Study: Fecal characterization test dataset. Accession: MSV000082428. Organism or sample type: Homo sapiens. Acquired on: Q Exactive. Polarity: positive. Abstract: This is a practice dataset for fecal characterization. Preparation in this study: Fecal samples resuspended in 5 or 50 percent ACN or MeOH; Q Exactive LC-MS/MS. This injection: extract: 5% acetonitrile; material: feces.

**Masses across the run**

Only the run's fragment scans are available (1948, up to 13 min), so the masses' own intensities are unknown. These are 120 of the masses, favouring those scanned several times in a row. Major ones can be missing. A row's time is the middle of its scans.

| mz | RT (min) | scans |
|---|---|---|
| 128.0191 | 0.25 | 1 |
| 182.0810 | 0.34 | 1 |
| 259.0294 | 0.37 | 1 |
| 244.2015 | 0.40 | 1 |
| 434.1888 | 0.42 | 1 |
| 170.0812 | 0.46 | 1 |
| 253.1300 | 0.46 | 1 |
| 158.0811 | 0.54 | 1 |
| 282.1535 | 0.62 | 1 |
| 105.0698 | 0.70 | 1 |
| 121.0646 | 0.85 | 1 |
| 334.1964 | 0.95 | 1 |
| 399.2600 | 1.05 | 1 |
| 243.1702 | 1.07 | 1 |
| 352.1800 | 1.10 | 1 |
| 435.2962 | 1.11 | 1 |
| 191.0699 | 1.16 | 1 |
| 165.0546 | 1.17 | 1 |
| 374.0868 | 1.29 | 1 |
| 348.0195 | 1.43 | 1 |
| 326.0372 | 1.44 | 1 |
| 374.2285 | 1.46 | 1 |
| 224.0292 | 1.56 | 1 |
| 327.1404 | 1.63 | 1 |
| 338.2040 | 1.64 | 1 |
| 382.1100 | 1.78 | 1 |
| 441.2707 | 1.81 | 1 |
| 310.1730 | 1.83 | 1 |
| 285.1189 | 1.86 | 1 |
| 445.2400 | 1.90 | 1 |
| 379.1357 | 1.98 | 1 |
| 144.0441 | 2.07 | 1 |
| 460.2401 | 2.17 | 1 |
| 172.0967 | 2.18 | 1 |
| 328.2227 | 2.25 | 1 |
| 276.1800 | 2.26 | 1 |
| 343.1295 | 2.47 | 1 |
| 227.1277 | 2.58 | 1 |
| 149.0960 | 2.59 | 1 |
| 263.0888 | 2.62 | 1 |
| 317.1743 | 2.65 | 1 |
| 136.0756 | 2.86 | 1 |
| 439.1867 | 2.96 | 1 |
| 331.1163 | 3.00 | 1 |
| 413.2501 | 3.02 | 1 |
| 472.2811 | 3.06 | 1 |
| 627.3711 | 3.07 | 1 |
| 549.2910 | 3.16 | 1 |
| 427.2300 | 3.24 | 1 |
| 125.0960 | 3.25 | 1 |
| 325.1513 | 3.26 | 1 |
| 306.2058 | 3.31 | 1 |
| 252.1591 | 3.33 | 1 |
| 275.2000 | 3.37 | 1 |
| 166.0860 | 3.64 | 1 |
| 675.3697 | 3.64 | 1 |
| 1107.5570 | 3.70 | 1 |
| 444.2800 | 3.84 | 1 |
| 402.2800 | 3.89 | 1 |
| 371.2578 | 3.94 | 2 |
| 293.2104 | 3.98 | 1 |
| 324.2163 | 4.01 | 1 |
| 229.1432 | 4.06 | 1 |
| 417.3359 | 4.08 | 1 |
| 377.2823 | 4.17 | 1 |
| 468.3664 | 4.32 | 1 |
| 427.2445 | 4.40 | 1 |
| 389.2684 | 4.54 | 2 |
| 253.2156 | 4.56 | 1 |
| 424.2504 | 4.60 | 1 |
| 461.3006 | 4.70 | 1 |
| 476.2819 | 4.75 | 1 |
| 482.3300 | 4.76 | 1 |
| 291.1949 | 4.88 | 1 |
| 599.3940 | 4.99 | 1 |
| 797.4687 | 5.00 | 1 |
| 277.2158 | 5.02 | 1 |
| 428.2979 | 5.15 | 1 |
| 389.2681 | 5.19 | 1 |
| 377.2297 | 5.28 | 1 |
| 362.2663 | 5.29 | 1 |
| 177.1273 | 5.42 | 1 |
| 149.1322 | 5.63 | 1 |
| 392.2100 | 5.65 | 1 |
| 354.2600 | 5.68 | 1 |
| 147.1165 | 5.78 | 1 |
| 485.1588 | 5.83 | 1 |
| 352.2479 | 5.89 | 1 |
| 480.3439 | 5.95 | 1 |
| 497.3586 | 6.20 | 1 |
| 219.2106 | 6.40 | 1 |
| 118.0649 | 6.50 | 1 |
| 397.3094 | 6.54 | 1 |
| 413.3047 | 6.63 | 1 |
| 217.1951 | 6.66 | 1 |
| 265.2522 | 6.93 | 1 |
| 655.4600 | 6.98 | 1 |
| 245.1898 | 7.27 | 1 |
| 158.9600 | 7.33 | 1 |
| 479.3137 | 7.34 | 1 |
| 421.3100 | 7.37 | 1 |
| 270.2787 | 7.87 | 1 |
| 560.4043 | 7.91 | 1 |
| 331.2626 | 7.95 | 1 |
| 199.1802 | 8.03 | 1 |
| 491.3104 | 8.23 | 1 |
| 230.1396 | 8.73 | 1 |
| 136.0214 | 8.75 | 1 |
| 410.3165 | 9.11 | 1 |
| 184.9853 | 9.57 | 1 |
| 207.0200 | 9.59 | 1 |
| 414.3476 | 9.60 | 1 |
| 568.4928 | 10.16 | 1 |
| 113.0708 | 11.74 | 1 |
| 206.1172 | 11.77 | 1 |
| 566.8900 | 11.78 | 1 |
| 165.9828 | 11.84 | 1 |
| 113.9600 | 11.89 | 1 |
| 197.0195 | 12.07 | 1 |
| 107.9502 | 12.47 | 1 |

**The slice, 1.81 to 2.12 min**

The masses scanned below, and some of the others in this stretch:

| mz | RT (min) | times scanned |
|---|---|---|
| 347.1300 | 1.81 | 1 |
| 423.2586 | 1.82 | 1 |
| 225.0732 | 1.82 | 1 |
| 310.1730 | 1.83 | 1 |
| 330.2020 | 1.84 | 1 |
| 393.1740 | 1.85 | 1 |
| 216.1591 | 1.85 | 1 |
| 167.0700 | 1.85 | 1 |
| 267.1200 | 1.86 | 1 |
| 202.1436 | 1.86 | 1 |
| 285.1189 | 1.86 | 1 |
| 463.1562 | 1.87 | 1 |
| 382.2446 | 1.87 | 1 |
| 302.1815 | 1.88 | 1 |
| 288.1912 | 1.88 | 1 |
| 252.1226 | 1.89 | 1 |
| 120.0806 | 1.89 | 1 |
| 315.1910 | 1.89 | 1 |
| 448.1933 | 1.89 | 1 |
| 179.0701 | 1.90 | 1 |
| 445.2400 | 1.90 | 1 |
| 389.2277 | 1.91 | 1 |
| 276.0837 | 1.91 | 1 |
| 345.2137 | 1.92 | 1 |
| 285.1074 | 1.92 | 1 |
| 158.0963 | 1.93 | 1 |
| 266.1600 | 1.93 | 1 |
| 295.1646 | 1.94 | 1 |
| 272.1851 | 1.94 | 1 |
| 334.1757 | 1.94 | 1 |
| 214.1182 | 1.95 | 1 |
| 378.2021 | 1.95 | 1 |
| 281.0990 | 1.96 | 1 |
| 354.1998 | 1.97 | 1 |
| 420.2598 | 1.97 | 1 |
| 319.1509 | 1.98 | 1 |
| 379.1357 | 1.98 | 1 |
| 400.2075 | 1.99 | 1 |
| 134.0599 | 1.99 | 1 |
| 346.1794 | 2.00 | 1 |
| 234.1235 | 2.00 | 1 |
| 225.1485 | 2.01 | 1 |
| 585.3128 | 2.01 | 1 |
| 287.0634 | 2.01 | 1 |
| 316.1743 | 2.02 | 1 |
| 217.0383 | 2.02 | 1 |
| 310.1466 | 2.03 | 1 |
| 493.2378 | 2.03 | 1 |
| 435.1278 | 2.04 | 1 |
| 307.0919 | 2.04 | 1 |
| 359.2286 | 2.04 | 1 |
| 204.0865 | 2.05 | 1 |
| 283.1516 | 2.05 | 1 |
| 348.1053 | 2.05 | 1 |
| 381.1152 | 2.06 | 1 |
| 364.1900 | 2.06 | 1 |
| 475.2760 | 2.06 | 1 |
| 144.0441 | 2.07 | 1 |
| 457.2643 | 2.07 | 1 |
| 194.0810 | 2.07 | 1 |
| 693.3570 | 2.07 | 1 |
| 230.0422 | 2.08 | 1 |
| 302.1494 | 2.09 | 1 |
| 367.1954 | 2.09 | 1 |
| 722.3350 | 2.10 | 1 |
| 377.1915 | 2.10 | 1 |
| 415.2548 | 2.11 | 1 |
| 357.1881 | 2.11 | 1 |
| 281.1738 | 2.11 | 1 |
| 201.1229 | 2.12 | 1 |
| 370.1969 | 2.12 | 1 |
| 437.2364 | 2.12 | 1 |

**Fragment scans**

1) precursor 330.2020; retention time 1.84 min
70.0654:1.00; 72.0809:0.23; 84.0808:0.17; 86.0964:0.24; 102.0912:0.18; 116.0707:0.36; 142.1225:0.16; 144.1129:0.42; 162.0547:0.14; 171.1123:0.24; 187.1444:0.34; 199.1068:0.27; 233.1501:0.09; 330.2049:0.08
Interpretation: C15H28N3O5+; most likely C15H27N3O5 as [M+H]+. No structure assigned. Estimated probability 1.00. Likely class: Carboxylic acids and derivatives.
Peaks: 330.2049 C15H28N3O5+ precursor | 233.1501 C10H21N2O4+ (C5H7NO lost) | 199.1068 C9H15N2O3+ | 187.1444 C9H19N2O2+ | 171.1123 C8H15N2O2+ | 162.0547 C9H8NO2+ | 144.1129 C6H14N3O+ | 142.1225 C8H16NO+ | 116.0707 C5H10NO2+ | 102.0912 C5H12NO+ | 86.0964 C5H12N+ | 84.0808 C5H10N+ | 72.0809 C4H10N+ | 70.0654 C4H8N+

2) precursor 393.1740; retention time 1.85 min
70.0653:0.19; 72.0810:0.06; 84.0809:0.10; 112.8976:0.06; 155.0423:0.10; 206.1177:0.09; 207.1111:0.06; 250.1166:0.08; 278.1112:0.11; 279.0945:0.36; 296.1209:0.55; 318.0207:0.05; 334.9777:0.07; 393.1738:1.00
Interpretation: C16H26N4NaO6+; most likely C16H26N4O6 as [M+Na]+. No structure assigned. Estimated probability 0.96.
Peaks: 393.1738 C16H26N4NaO6+ precursor | 296.1209 C11H19N3NaO5+ (C5H7NO lost) | 279.0945 C11H16N2NaO5+ | 278.1112 C11H17N3NaO4+ | 250.1166 C10H17N3NaO3+ | 207.1111 C9H16N2NaO2+ | 206.1177 C12H16NO2+ | 155.0423 C4H8N2NaO3+ | 84.0809 C5H10N+ | 72.0810 C4H10N+ | 70.0653 C4H8N+

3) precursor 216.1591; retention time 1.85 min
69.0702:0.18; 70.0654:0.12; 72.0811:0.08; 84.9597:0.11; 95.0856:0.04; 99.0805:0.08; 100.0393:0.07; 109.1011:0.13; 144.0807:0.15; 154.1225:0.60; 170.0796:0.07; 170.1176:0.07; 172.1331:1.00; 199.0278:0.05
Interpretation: C11H22NO3+; most likely C11H21NO3 as [M+H]+. No structure assigned. Estimated probability 0.92.
Peaks: 172.1331 C9H18NO2+ (C2H4O lost) | 170.1176 C9H16NO2+ (C2H6O lost) | 154.1225 C9H16NO+ (C2H6O2 lost) | 109.1011 C8H13+ | 100.0393 C4H6NO2+ | 99.0805 C6H11O+ | 95.0856 C7H11+ | 72.0811 C4H10N+ | 70.0654 C4H8N+ | 69.0702 C5H9+

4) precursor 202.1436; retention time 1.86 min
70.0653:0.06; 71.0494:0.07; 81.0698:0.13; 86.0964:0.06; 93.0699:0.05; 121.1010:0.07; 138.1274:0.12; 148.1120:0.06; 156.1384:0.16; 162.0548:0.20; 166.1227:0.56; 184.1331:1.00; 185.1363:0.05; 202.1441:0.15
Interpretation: C10H20NO3+; most likely C10H19NO3 as [M+H]+. No structure assigned. Estimated probability 0.81.
Peaks: 202.1441 C10H20NO3+ precursor | 184.1331 C10H18NO2+ (H2O lost) | 166.1227 C10H16NO+ (2 H2O lost) | 156.1384 C9H18NO+ (CH2O2 lost) | 148.1120 C10H14N+ (3 H2O lost) | 138.1274 C9H16N+ (CH2O2 + H2O lost) | 121.1010 C9H13+ | 93.0699 C7H9+ | 86.0964 C5H12N+ | 81.0698 C6H9+ | 71.0494 C4H7O+ | 70.0653 C4H8N+
Possible structures for C10H19NO3 [M+H]+ (probability): 10-amino-9-oxodecanoic acid, NCC(=O)CCCCCCCC(=O)O (0.10) | not listed (0.90)

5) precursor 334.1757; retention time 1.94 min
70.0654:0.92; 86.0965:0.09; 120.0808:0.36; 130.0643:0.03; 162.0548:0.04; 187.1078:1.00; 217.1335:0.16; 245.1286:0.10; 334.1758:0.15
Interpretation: Likely Phe-Pro-Ala, CC(NC(=O)C1CCCN1C(=O)C(N)Cc1ccccc1)C(=O)O or a close isomer (C17H23N3O4, [M+H]+). Estimated probability 0.76. Likely class: Polypeptides.
Peaks: 334.1758 C17H24N3O4+ precursor | 245.1286 C14H17N2O2+ (C3H7NO2 lost) | 217.1335 C13H17N2O+ | 187.1078 C8H15N2O3+ | 162.0548 C9H8NO2+ | 120.0808 C8H10N+ | 86.0965 C5H12N+ | 70.0654 C4H8N+

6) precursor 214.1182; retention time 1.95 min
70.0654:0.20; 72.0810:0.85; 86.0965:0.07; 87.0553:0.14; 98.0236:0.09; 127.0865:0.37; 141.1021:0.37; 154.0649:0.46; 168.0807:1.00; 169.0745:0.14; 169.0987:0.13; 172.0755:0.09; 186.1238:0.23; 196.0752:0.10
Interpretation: Composition C9H16N3O3+; not identified further. Estimated probability 0.92. Likely class: Carboxylic acids and derivatives.
Peaks: 186.1238 C8H16N3O2+ (CO lost) | 141.1021 C7H13N2O+ (C2H3NO2 lost) | 127.0865 C6H11N2O+ (C3H5NO2 lost) | 98.0236 C4H4NO2+ | 87.0553 C3H7N2O+ | 86.0965 C5H12N+ | 72.0810 C4H10N+ | 70.0654 C4H8N+
Possible structures (probability): Asn-Val, CC(C)C(NC(=O)C(N)CC(N)=O)C(=O)O as [M+H-H2O]+ (0.14) | 2-[(2S,5S)-3,6-dioxo-5-propan-2-ylpiperazin-2-yl]acetamide, CC(C)C1NC(=O)C(CC(N)=O)NC1=O as [M+H]+ (in silico) (0.07) | not listed (0.79)

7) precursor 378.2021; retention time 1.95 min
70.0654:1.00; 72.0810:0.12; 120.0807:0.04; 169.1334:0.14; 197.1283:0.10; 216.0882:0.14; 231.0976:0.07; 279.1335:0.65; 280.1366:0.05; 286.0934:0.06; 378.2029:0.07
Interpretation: Tentatively Val-Pro-Tyr, CC(C)C(N)C(=O)N1CCCC1C(=O)NC(Cc1ccc(O)cc1)C(=O)O or a related isomer (C19H27N3O5, [M+H]+). Estimated probability 0.66. Likely class: Carboxylic acids and derivatives.
Peaks: 378.2029 C19H28N3O5+ precursor | 279.1335 C14H19N2O4+ (C5H9NO lost) | 231.0976 C9H15N2O5+ | 197.1283 C10H17N2O2+ | 169.1334 C9H17N2O+ | 120.0807 C8H10N+ | 72.0810 C4H10N+ | 70.0654 C4H8N+

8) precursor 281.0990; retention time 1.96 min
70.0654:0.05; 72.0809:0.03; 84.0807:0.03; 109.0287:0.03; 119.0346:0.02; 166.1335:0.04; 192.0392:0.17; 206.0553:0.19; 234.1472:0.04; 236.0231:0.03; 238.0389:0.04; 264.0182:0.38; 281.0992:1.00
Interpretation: Ion formula probably C10H13N6O4+. This spectrum alone may not be enough to confirm it.

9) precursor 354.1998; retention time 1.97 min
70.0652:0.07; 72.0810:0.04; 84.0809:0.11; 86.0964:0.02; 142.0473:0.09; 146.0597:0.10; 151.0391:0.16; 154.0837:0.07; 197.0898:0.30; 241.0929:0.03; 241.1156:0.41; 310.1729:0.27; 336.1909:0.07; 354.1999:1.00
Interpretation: C15H29N3NaO5+; most likely C15H29N3O5 as [M+Na]+. No structure assigned. Estimated probability 0.90.
Peaks: 354.1999 C15H29N3NaO5+ precursor | 310.1729 C13H25N3NaO4+ (C2H4O lost) | 241.1156 C9H18N2NaO4+ | 197.0898 C7H14N2NaO3+ | 154.0837 C6H13NNaO2+ | 151.0391 C8H7O3+ | 146.0597 C9H8NO+ | 142.0473 C4H9NNaO3+ | 86.0964 C5H12N+ | 84.0809 C5H10N+ | 72.0810 C4H10N+ | 70.0652 C4H8N+
Possible structures for C15H29N3O5 [M+Na]+ (probability): Thr-Val-Leu, CC(C)CC(NC(=O)C(NC(=O)C(N)C(C)O)C(C)C)C(=O)O (0.07) | Thr-Val-Ile, CCC(C)C(NC(=O)C(NC(=O)C(N)C(C)O)C(C)C)C(=O)O (0.04) | not listed (0.89)

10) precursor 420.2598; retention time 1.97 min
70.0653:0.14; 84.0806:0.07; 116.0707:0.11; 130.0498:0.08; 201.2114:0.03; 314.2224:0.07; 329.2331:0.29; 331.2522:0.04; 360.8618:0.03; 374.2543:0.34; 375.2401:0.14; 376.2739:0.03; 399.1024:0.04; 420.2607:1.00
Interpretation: Mass differences fit CH2O2 to 374.2543. Fragments with one fitting formula: 130.0498 C5H8NO3+, 116.0707 C5H10NO2+, 84.0806 C5H10N+, 70.0653 C4H8N+. Commonly read as 84.0806 (lysine or pipecolate immonium), 70.0653 (proline immonium), though other structures fit. Tentative formulas, best first: C20H38NO8+, score 0.22. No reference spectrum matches.

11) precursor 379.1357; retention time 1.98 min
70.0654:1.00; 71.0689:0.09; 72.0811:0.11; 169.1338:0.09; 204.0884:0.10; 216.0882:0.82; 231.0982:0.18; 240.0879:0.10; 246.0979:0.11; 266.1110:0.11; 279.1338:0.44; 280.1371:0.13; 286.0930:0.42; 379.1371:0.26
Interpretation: C15H19N6O6+; most likely C15H18N6O6 as [M+H]+. No structure assigned. A better scan would help confirm this. Estimated probability 0.84.
Peaks: 379.1371 C15H19N6O6+ precursor | 286.0930 C13H12N5O3+ (C2H7NO3 lost) | 266.1110 C10H14N6O3+• | 240.0879 C12H10N5O+ | 216.0882 C10H10N5O+ | 204.0884 C9H10N5O+ | 72.0811 C4H10N+ | 70.0654 C4H8N+
Possible structures for C15H18N6O6 [M+H]+ (probability): COC(=O)NC(C(=O)O)C(O)Cc1c(C)nc2n(C)c3nc[nH]c3c(=O)n12 (in silico) (0.18) | not listed (0.82)

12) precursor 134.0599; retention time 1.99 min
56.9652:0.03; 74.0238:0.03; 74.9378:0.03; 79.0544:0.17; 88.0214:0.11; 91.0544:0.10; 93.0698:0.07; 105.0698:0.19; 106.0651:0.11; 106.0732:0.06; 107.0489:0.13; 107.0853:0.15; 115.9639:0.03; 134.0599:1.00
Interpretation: C8H8NO+; most likely C8H7NO as [M+H]+. No structure assigned.

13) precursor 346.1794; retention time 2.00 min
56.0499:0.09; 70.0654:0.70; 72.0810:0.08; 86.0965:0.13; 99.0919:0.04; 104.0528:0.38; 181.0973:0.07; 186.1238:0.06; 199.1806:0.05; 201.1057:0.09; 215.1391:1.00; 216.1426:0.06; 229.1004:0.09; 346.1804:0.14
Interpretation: C15H28N3O4S+; most likely C15H27N3O4S as [M+H]+. No structure assigned. Estimated probability 0.96.
Peaks: 346.1804 C15H28N3O4S+ precursor | 229.1004 C10H17N2O2S+ | 215.1391 C10H19N2O3+ | 201.1057 C9H17N2OS+ | 199.1806 C11H23N2O+ | 186.1238 C8H16N3O2+ | 181.0973 C9H13N2O2+ | 104.0528 C4H10NS+ | 99.0919 C5H11N2+ | 86.0965 C5H12N+ | 72.0810 C4H10N+ | 70.0654 C4H8N+ | 56.0499 C3H6N+
Possible structures for C15H27N3O4S [M+H]+ (probability): Met-Pro-Val, CSCCC(N)C(=O)N1CCCC1C(=O)NC(C(=O)O)C(C)C (0.32) | not listed (0.68)

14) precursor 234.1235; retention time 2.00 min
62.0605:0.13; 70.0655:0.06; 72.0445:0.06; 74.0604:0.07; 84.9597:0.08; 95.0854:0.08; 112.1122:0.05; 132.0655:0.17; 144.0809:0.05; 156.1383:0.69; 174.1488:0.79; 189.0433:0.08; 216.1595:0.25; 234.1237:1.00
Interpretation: Composition C12H16N3O2+; not identified further. A better scan would help confirm this. Much of the strong signal is not assigned to this ion.

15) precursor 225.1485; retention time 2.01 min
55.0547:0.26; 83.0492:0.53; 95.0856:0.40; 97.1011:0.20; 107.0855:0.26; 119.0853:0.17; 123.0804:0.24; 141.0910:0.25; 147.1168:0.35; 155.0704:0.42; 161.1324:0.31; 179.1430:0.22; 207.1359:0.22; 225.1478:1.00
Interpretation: Mass differences fit CH2O2 to 179.1430, CH2O2 + H2O to 161.1324. Fragments with one fitting formula: 161.1324 C12H17+, 155.0704 C8H11O3+, 147.1168 C11H15+, 141.0910 C8H13O2+, 123.0804 C8H11O+, 119.0853 C9H11+, 107.0855 C8H11+, 97.1011 C7H13+, 95.0856 C7H11+, 83.0492 C5H7O+, 55.0547 C4H7+. Formula: undetermined. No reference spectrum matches.

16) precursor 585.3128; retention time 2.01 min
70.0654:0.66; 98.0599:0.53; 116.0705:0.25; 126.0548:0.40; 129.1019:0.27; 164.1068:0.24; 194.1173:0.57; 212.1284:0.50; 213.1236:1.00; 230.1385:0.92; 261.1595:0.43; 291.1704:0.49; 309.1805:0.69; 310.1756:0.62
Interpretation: C27H45N4O10+; most likely C27H44N4O10 as [M+H]+. No structure assigned. Estimated probability 0.85.
Peaks: 310.1756 C15H24N3O4+ | 309.1805 C16H25N2O4+ | 291.1704 C16H23N2O3+ | 261.1595 C15H21N2O2+ | 230.1385 C11H20NO4+ | 213.1236 C10H17N2O3+ | 212.1284 C11H18NO3+ | 194.1173 C11H16NO2+ | 164.1068 C10H14NO+ | 129.1019 C6H13N2O+ | 126.0548 C6H8NO2+ | 116.0705 C5H10NO2+ | 98.0599 C5H8NO+ | 70.0654 C4H8N+
Possible structures for C27H44N4O10 [M+H]+ (probability): CC(C)CC(NCC(=O)C(O)C(O)C(O)CO)C(=O)N1CCCC1C(=O)N1CCCC1C(=O)N1CCCC1C(=O)O (in silico) (0.11) | CCC(C)C(NCC(=O)C(O)C(O)C(O)CO)C(=O)N1CCCC1C(=O)N1CCCC1C(=O)N1CCCC1C(=O)O (in silico) (0.03) | not listed (0.86)

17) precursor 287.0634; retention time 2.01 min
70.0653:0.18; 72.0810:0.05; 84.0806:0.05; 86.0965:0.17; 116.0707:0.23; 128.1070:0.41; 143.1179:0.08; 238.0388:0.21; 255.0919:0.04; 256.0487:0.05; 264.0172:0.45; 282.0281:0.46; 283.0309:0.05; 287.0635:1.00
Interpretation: Fragments with one fitting formula: 116.0707 C5H10NO2+, 86.0965 C5H12N+, 84.0806 C5H10N+, 72.0810 C4H10N+, 70.0653 C4H8N+. Commonly read as 86.0965 (leucine or isoleucine immonium), 70.0653 (proline immonium), though other structures fit. Formula: undetermined. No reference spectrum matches.

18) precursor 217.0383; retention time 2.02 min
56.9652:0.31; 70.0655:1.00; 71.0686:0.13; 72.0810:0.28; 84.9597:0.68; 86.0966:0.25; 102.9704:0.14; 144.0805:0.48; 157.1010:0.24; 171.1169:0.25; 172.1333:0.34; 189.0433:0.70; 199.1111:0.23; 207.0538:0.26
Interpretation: Mass differences fit CO to 189.0433. Fragments with one fitting formula: 70.0655 C4H8N+. Commonly read as 70.0655 (proline immonium), though other structures fit. Formula: undetermined. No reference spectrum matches.

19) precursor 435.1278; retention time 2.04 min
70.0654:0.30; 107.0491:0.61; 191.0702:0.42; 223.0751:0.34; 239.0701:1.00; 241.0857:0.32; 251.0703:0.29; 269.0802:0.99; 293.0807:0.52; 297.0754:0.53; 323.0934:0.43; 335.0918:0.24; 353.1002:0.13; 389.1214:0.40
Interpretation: Fragments with one fitting formula: 107.0491 C7H7O+, 70.0654 C4H8N+. Commonly read as 70.0654 (proline immonium), though other structures fit. Formula: undetermined. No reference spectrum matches.

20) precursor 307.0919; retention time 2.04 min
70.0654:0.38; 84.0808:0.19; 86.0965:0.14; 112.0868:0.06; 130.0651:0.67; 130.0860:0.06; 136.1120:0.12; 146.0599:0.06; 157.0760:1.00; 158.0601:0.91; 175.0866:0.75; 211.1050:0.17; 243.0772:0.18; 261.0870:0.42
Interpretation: C14H15N2O6+; most likely C14H14N2O6 as [M+H]+. No structure assigned. Estimated probability 0.76.
Peaks: 261.0870 C13H13N2O4+ (CH2O2 lost) | 243.0772 C13H11N2O3+ (CH2O2 + H2O lost) | 175.0866 C10H11N2O+ | 158.0601 C10H8NO+ | 157.0760 C10H9N2+ | 146.0599 C9H8NO+ | 130.0651 C9H8N+ | 84.0808 C5H10N+ | 70.0654 C4H8N+

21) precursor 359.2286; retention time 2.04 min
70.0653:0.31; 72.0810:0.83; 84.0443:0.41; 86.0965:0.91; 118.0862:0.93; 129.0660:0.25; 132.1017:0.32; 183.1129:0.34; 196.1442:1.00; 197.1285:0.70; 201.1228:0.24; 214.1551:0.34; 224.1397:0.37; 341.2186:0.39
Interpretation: C16H31N4O5+; most likely C16H30N4O5 as [M+H]+. No structure assigned. A better scan would help confirm this. Estimated probability 0.85.
Peaks: 341.2186 C16H29N4O4+ (H2O lost) | 224.1397 C11H18N3O2+ | 214.1551 C10H20N3O2+ | 201.1228 C9H17N2O3+ | 197.1285 C10H17N2O2+ | 196.1442 C10H18N3O+ | 183.1129 C9H15N2O2+ | 132.1017 C6H14NO2+ | 129.0660 C5H9N2O2+ | 118.0862 C5H12NO2+ | 86.0965 C5H12N+ | 84.0443 C4H6NO+ | 72.0810 C4H10N+ | 70.0653 C4H8N+
Possible structures for C16H30N4O5 [M+H]+ (probability): Gln-Val-Leu, CC(C)CC(NC(=O)C(NC(=O)C(N)CCC(N)=O)C(C)C)C(=O)O (0.14) | Gln-Val-Ile, CCC(C)C(NC(=O)C(NC(=O)C(N)CCC(N)=O)C(C)C)C(=O)O (0.08) | Gln-Leu-Val, CC(C)CC(NC(=O)C(N)CCC(N)=O)C(=O)NC(C(=O)O)C(C)C (0.04) | not listed (0.74)

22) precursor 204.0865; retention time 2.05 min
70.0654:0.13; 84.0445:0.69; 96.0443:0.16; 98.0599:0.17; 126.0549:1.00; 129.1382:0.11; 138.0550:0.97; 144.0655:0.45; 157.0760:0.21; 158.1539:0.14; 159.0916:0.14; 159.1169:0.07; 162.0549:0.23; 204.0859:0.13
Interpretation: Likely N-acetylglucosamine, CC(=O)NC1C(O)OC(CO)C(O)C1O or a close isomer (C8H15NO6, [M+H-H2O]+). Estimated probability 0.76. Likely class: Organooxygen compounds.
Peaks: 204.0859 C8H14NO5+ precursor | 144.0655 C6H10NO3+ (C2H4O2 lost) | 138.0550 C7H8NO2+ | 126.0549 C6H8NO2+ (C2H6O3 lost) | 98.0599 C5H8NO+ | 96.0443 C5H6NO+ | 84.0445 C4H6NO+ | 70.0654 C4H8N+
Possible structures for C8H15NO6 [M+H-H2O]+ (probability): N-acetylglucosamine, CC(=O)NC1C(O)OC(CO)C(O)C1O (0.44) | N-Acetyl-D-Mannosamine, CC(=O)NC(C=O)C(O)C(O)C(O)CO (0.05) | not listed (0.51)

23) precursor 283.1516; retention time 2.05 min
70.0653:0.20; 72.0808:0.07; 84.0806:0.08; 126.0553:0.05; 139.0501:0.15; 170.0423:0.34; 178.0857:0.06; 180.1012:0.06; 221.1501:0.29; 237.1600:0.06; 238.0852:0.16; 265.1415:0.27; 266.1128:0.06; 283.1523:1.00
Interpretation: Mass differences fit H2O to 265.1415. Fragments with one fitting formula: 84.0806 C5H10N+, 72.0808 C4H10N+, 70.0653 C4H8N+. Commonly read as 84.0806 (lysine or pipecolate immonium), 70.0653 (proline immonium), though other structures fit. Formula: undetermined. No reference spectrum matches.

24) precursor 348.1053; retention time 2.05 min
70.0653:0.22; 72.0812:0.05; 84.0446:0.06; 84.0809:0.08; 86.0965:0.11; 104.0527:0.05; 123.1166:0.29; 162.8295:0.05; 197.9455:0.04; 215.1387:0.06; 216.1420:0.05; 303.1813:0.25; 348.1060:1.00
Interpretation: Fragments with one fitting formula: 123.1166 C9H15+, 86.0965 C5H12N+, 84.0809 C5H10N+, 84.0446 C4H6NO+, 72.0812 C4H10N+, 70.0653 C4H8N+. Commonly read as 86.0965 (leucine or isoleucine immonium), 84.0809 (lysine or pipecolate immonium), 84.0446 (glutamate or glutamine fragment), though other structures fit. Formula: undetermined. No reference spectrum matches.

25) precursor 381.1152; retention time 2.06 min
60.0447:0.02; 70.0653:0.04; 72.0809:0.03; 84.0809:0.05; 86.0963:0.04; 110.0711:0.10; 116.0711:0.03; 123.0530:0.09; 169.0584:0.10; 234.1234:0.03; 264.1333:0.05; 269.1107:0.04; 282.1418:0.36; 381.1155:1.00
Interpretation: Fragments with one fitting formula: 116.0711 C5H10NO2+, 110.0711 C5H8N3+, 86.0963 C5H12N+, 84.0809 C5H10N+, 72.0809 C4H10N+, 70.0653 C4H8N+, 60.0447 C2H6NO+. Commonly read as 110.0711 (histidine immonium), though other structures fit. Formula: undetermined. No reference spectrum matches.

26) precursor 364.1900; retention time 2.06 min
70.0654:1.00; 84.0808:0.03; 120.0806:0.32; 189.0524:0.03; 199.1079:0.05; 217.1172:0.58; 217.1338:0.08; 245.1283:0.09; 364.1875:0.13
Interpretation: Fragments with one fitting formula: 120.0806 C8H10N+, 70.0654 C4H8N+. Commonly read as 120.0806 (phenylalanine immonium), 70.0654 (proline immonium), though other structures fit. Formula: undetermined. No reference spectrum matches.

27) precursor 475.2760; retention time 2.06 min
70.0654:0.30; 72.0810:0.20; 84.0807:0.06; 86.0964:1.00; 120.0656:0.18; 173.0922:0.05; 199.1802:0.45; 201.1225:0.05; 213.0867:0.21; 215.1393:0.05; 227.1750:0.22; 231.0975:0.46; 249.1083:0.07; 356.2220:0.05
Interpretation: Tentatively CCC(C)C(N)C(=O)NC(CC(C)C)C(=O)NC(C(=O)NC(CCC(=O)O)C(=O)O)C(C)O or a related isomer (C21H38N4O8, [M+H]+). Estimated probability 0.51.
Peaks: 249.1083 C9H17N2O6+ | 231.0975 C9H15N2O5+ | 227.1750 C12H23N2O2+ | 215.1393 C10H19N2O3+ | 213.0867 C9H13N2O4+ | 201.1225 C9H17N2O3+ | 199.1802 C11H23N2O+ | 173.0922 C7H13N2O3+ | 120.0656 C4H10NO3+ | 86.0964 C5H12N+ | 84.0807 C5H10N+ | 72.0810 C4H10N+ | 70.0654 C4H8N+

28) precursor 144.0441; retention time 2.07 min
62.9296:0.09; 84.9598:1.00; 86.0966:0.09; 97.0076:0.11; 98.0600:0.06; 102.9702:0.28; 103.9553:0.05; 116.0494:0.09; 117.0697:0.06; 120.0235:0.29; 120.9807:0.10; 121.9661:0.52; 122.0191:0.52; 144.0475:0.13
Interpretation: Ion formula probably C9H6NO+. This ion alone may not settle the call. Much of the strong signal is not assigned to this ion.

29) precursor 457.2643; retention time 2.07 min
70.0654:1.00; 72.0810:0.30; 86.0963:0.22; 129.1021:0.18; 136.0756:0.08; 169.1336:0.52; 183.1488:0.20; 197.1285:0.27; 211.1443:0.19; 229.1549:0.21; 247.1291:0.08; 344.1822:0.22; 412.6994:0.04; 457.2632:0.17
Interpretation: C21H37N4O7+; most likely C21H36N4O7 as [M+H]+. No structure assigned. Estimated probability 0.99. Likely class: Polypeptides.
Peaks: 457.2632 C21H37N4O7+ precursor | 344.1822 C15H26N3O6+ | 247.1291 C10H19N2O5+ | 229.1549 C11H21N2O3+ | 211.1443 C11H19N2O2+ | 197.1285 C10H17N2O2+ | 183.1488 C10H19N2O+ | 169.1336 C9H17N2O+ | 136.0756 C8H10NO+ | 129.1021 C6H13N2O+ | 86.0963 C5H12N+ | 72.0810 C4H10N+ | 70.0654 C4H8N+

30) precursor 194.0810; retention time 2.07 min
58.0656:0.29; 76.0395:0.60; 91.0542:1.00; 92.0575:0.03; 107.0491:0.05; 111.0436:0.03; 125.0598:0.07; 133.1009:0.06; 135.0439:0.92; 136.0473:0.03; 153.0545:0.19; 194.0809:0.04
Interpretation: [M+H]+ of C10H11NO3, probably Phenylacetylglycine, O=C(O)CNC(=O)Cc1ccccc1. Estimated probability 0.90. Likely class: Carboxylic acids and derivatives.
Peaks: 194.0809 C10H12NO3+ precursor | 153.0545 C8H9O3+ (C2H3N lost) | 135.0439 C8H7O2+ (C2H5NO lost) | 125.0598 C7H9O2+ (C3H3NO lost) | 107.0491 C7H7O+ (C3H5NO2 lost) | 91.0542 C7H7+ benzyl/tropylium | 76.0395 C2H6NO2+ | 58.0656 C3H8N+
Possible structures for C10H11NO3 [M+H]+ (probability): Phenylacetylglycine, O=C(O)CNC(=O)Cc1ccccc1 (0.90) | not listed (0.10)

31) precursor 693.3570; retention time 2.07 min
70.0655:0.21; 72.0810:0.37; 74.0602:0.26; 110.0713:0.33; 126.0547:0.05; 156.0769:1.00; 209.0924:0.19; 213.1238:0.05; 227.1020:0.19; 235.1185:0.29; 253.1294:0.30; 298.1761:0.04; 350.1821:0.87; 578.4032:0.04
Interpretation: C31H49N8O10+; most likely C31H48N8O10 as [M+H]+. No structure assigned. Estimated probability 0.81.
Peaks: 298.1761 C14H24N3O4+ | 253.1294 C11H17N4O3+ | 227.1020 C10H15N2O4+ | 213.1238 C10H17N2O3+ | 209.0924 C10H13N2O3+ | 156.0769 C6H10N3O2+ | 126.0547 C6H8NO2+ | 110.0713 C5H8N3+ | 74.0602 C3H8NO+ | 72.0810 C4H10N+ | 70.0655 C4H8N+
Possible structures for C31H48N8O10 [M+H]+ (probability): CC(=O)NC(C(=O)NC(C(=O)NC(C(=O)N1CCCC1C(=O)N1CCCC1C(=O)NC(Cc1cnc[nH]1)C(=O)O)C(C)C)C(C)O)C(C)O (in silico) (0.19) | not listed (0.81)

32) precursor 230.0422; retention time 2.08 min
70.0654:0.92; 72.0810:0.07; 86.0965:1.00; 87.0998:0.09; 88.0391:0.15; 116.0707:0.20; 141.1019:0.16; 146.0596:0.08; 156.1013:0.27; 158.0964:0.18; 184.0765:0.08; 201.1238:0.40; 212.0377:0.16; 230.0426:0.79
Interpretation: Ion formula probably C10H9NNaO4+. This ion alone may not settle the call. Much of the strong signal is not assigned to this ion.

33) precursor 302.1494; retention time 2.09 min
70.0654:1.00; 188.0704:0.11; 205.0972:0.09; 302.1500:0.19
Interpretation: Tentatively prolyltryptophan, O=C(O)C(Cc1c[nH]c2ccccc12)NC(=O)C1CCCN1 or a related isomer (C16H19N3O3, [M+H]+). Estimated probability 0.65. Likely class: Carboxylic acids and derivatives.
Peaks: 302.1500 C16H20N3O3+ precursor | 205.0972 C11H13N2O2+ (C5H7NO lost) | 188.0704 C11H10NO2+ | 70.0654 C4H8N+

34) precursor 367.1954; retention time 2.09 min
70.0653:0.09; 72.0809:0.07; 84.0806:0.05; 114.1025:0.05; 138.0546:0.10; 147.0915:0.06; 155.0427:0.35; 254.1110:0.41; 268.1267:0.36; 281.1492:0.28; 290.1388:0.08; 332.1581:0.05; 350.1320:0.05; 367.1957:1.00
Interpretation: Ion formula probably C15H28N4NaO5+. A better scan would help confirm this. Estimated probability 0.72.
Peaks: 367.1957 C15H28N4NaO5+ precursor | 281.1492 C14H21N2O4+ | 268.1267 C10H19N3NaO4+ (C5H9NO lost) | 254.1110 C9H17N3NaO4+ | 155.0427 C4H8N2NaO3+ | 147.0915 C9H11N2+ | 138.0546 C7H8NO2+ | 114.1025 C5H12N3+ | 84.0806 C5H10N+ | 72.0809 C4H10N+ | 70.0653 C4H8N+

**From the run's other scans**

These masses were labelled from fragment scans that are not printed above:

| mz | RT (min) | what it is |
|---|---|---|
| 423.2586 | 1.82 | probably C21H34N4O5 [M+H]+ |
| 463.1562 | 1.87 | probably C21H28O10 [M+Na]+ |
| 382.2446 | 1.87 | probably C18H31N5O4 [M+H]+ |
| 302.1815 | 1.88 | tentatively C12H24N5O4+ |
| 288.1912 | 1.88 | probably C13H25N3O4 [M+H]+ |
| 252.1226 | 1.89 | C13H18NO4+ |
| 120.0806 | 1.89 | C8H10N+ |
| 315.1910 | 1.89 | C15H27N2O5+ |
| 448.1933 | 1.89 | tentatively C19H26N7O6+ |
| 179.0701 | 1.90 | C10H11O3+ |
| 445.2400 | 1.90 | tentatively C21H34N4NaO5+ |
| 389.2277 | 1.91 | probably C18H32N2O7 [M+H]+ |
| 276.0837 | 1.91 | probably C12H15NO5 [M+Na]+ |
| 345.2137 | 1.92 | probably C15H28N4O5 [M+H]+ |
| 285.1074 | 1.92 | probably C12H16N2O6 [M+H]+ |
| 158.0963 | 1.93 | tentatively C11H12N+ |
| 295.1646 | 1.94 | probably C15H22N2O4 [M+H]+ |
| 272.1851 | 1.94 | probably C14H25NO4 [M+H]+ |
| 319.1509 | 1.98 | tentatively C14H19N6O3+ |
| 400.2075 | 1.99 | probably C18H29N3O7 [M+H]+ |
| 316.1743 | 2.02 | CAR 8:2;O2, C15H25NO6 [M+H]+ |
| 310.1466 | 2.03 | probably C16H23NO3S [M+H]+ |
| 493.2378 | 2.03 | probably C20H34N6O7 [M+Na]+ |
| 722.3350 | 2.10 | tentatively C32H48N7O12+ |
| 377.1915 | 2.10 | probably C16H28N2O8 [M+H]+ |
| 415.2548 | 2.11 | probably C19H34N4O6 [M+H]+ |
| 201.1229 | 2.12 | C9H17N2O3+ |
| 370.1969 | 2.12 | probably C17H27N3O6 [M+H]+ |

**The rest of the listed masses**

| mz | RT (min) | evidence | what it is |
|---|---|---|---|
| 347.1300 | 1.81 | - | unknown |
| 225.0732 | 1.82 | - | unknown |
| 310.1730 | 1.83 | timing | probably [M+Na]+ of the molecule that gives 288.1912 (C13H25N3O4) |
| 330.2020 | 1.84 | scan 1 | probably C15H27N3O5 [M+H]+ |
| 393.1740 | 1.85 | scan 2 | probably C16H26N4O6 [M+Na]+ |
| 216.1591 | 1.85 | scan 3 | probably C11H21NO3 [M+H]+ |
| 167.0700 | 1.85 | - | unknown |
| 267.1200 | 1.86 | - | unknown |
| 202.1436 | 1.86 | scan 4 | probably C10H19NO3 [M+H]+ |
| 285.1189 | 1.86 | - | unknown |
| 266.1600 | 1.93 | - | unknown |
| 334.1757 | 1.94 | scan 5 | likely Phe-Pro-Ala or an isomer, C17H23N3O4 [M+H]+ |
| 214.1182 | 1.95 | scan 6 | C9H16N3O3+ |
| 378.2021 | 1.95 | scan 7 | tentatively Val-Pro-Tyr or an isomer, C19H27N3O5 [M+H]+ |
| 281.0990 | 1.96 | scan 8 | tentatively C10H13N6O4+ |
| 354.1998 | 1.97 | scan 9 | probably C15H29N3O5 [M+Na]+ |
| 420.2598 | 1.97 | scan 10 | unknown |
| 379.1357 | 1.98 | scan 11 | probably C15H18N6O6 [M+H]+ |
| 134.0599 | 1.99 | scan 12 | probably C8H7NO [M+H]+ |
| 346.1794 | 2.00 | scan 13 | probably C15H27N3O4S [M+H]+ |
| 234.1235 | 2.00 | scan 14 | probably C12H16N3O2+ (the spectrum may be mixed) |
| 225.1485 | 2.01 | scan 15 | unknown |
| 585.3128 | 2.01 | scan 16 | probably C27H44N4O10 [M+H]+ |
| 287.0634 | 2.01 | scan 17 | unknown |
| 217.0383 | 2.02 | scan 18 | unknown |
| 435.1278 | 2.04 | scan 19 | unknown |
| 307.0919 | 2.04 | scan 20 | probably C14H14N2O6 [M+H]+ |
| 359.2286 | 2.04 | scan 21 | probably C16H30N4O5 [M+H]+ |
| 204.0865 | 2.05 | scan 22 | likely N-acetylglucosamine or an isomer, C8H15NO6 [M+H-H2O]+ |
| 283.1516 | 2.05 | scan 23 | unknown |
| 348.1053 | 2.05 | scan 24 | unknown |
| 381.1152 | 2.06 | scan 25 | unknown |
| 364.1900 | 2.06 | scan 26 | unknown |
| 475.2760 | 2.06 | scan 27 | tentatively CCC(C)C(N)C(=O)NC(CC(C)C)C(=O)NC(C(=O)NC(CCC(=O)O)C(=O)O)C(C)O or an isomer, C21H38N4O8 [M+H]+ |
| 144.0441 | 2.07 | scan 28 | tentatively C9H6NO+ (the spectrum may be mixed) |
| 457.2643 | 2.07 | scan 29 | probably C21H36N4O7 [M+H]+ |
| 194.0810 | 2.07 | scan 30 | likely Phenylacetylglycine, C10H11NO3 [M+H]+ |
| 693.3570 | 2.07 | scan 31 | probably C31H48N8O10 [M+H]+ |
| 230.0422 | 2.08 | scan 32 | tentatively C10H9NNaO4+ (the spectrum may be mixed) |
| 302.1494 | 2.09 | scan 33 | tentatively prolyltryptophan or an isomer, C16H19N3O3 [M+H]+ |
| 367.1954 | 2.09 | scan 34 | tentatively C15H28N4NaO5+ |
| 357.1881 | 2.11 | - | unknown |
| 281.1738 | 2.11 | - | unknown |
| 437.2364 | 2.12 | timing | probably [M+Na]+ of the molecule that gives 415.2548 (C19H34N4O6) |

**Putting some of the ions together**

- At 1.88 min, 2 masses probably come from one molecule, C13H25N3O4: 288.1912 [M+H]+ and 310.1730 [M+Na]+.
- At 2.11 min, 2 masses probably come from one molecule, C19H34N4O6: 415.2548 [M+H]+ and 437.2364 [M+Na]+.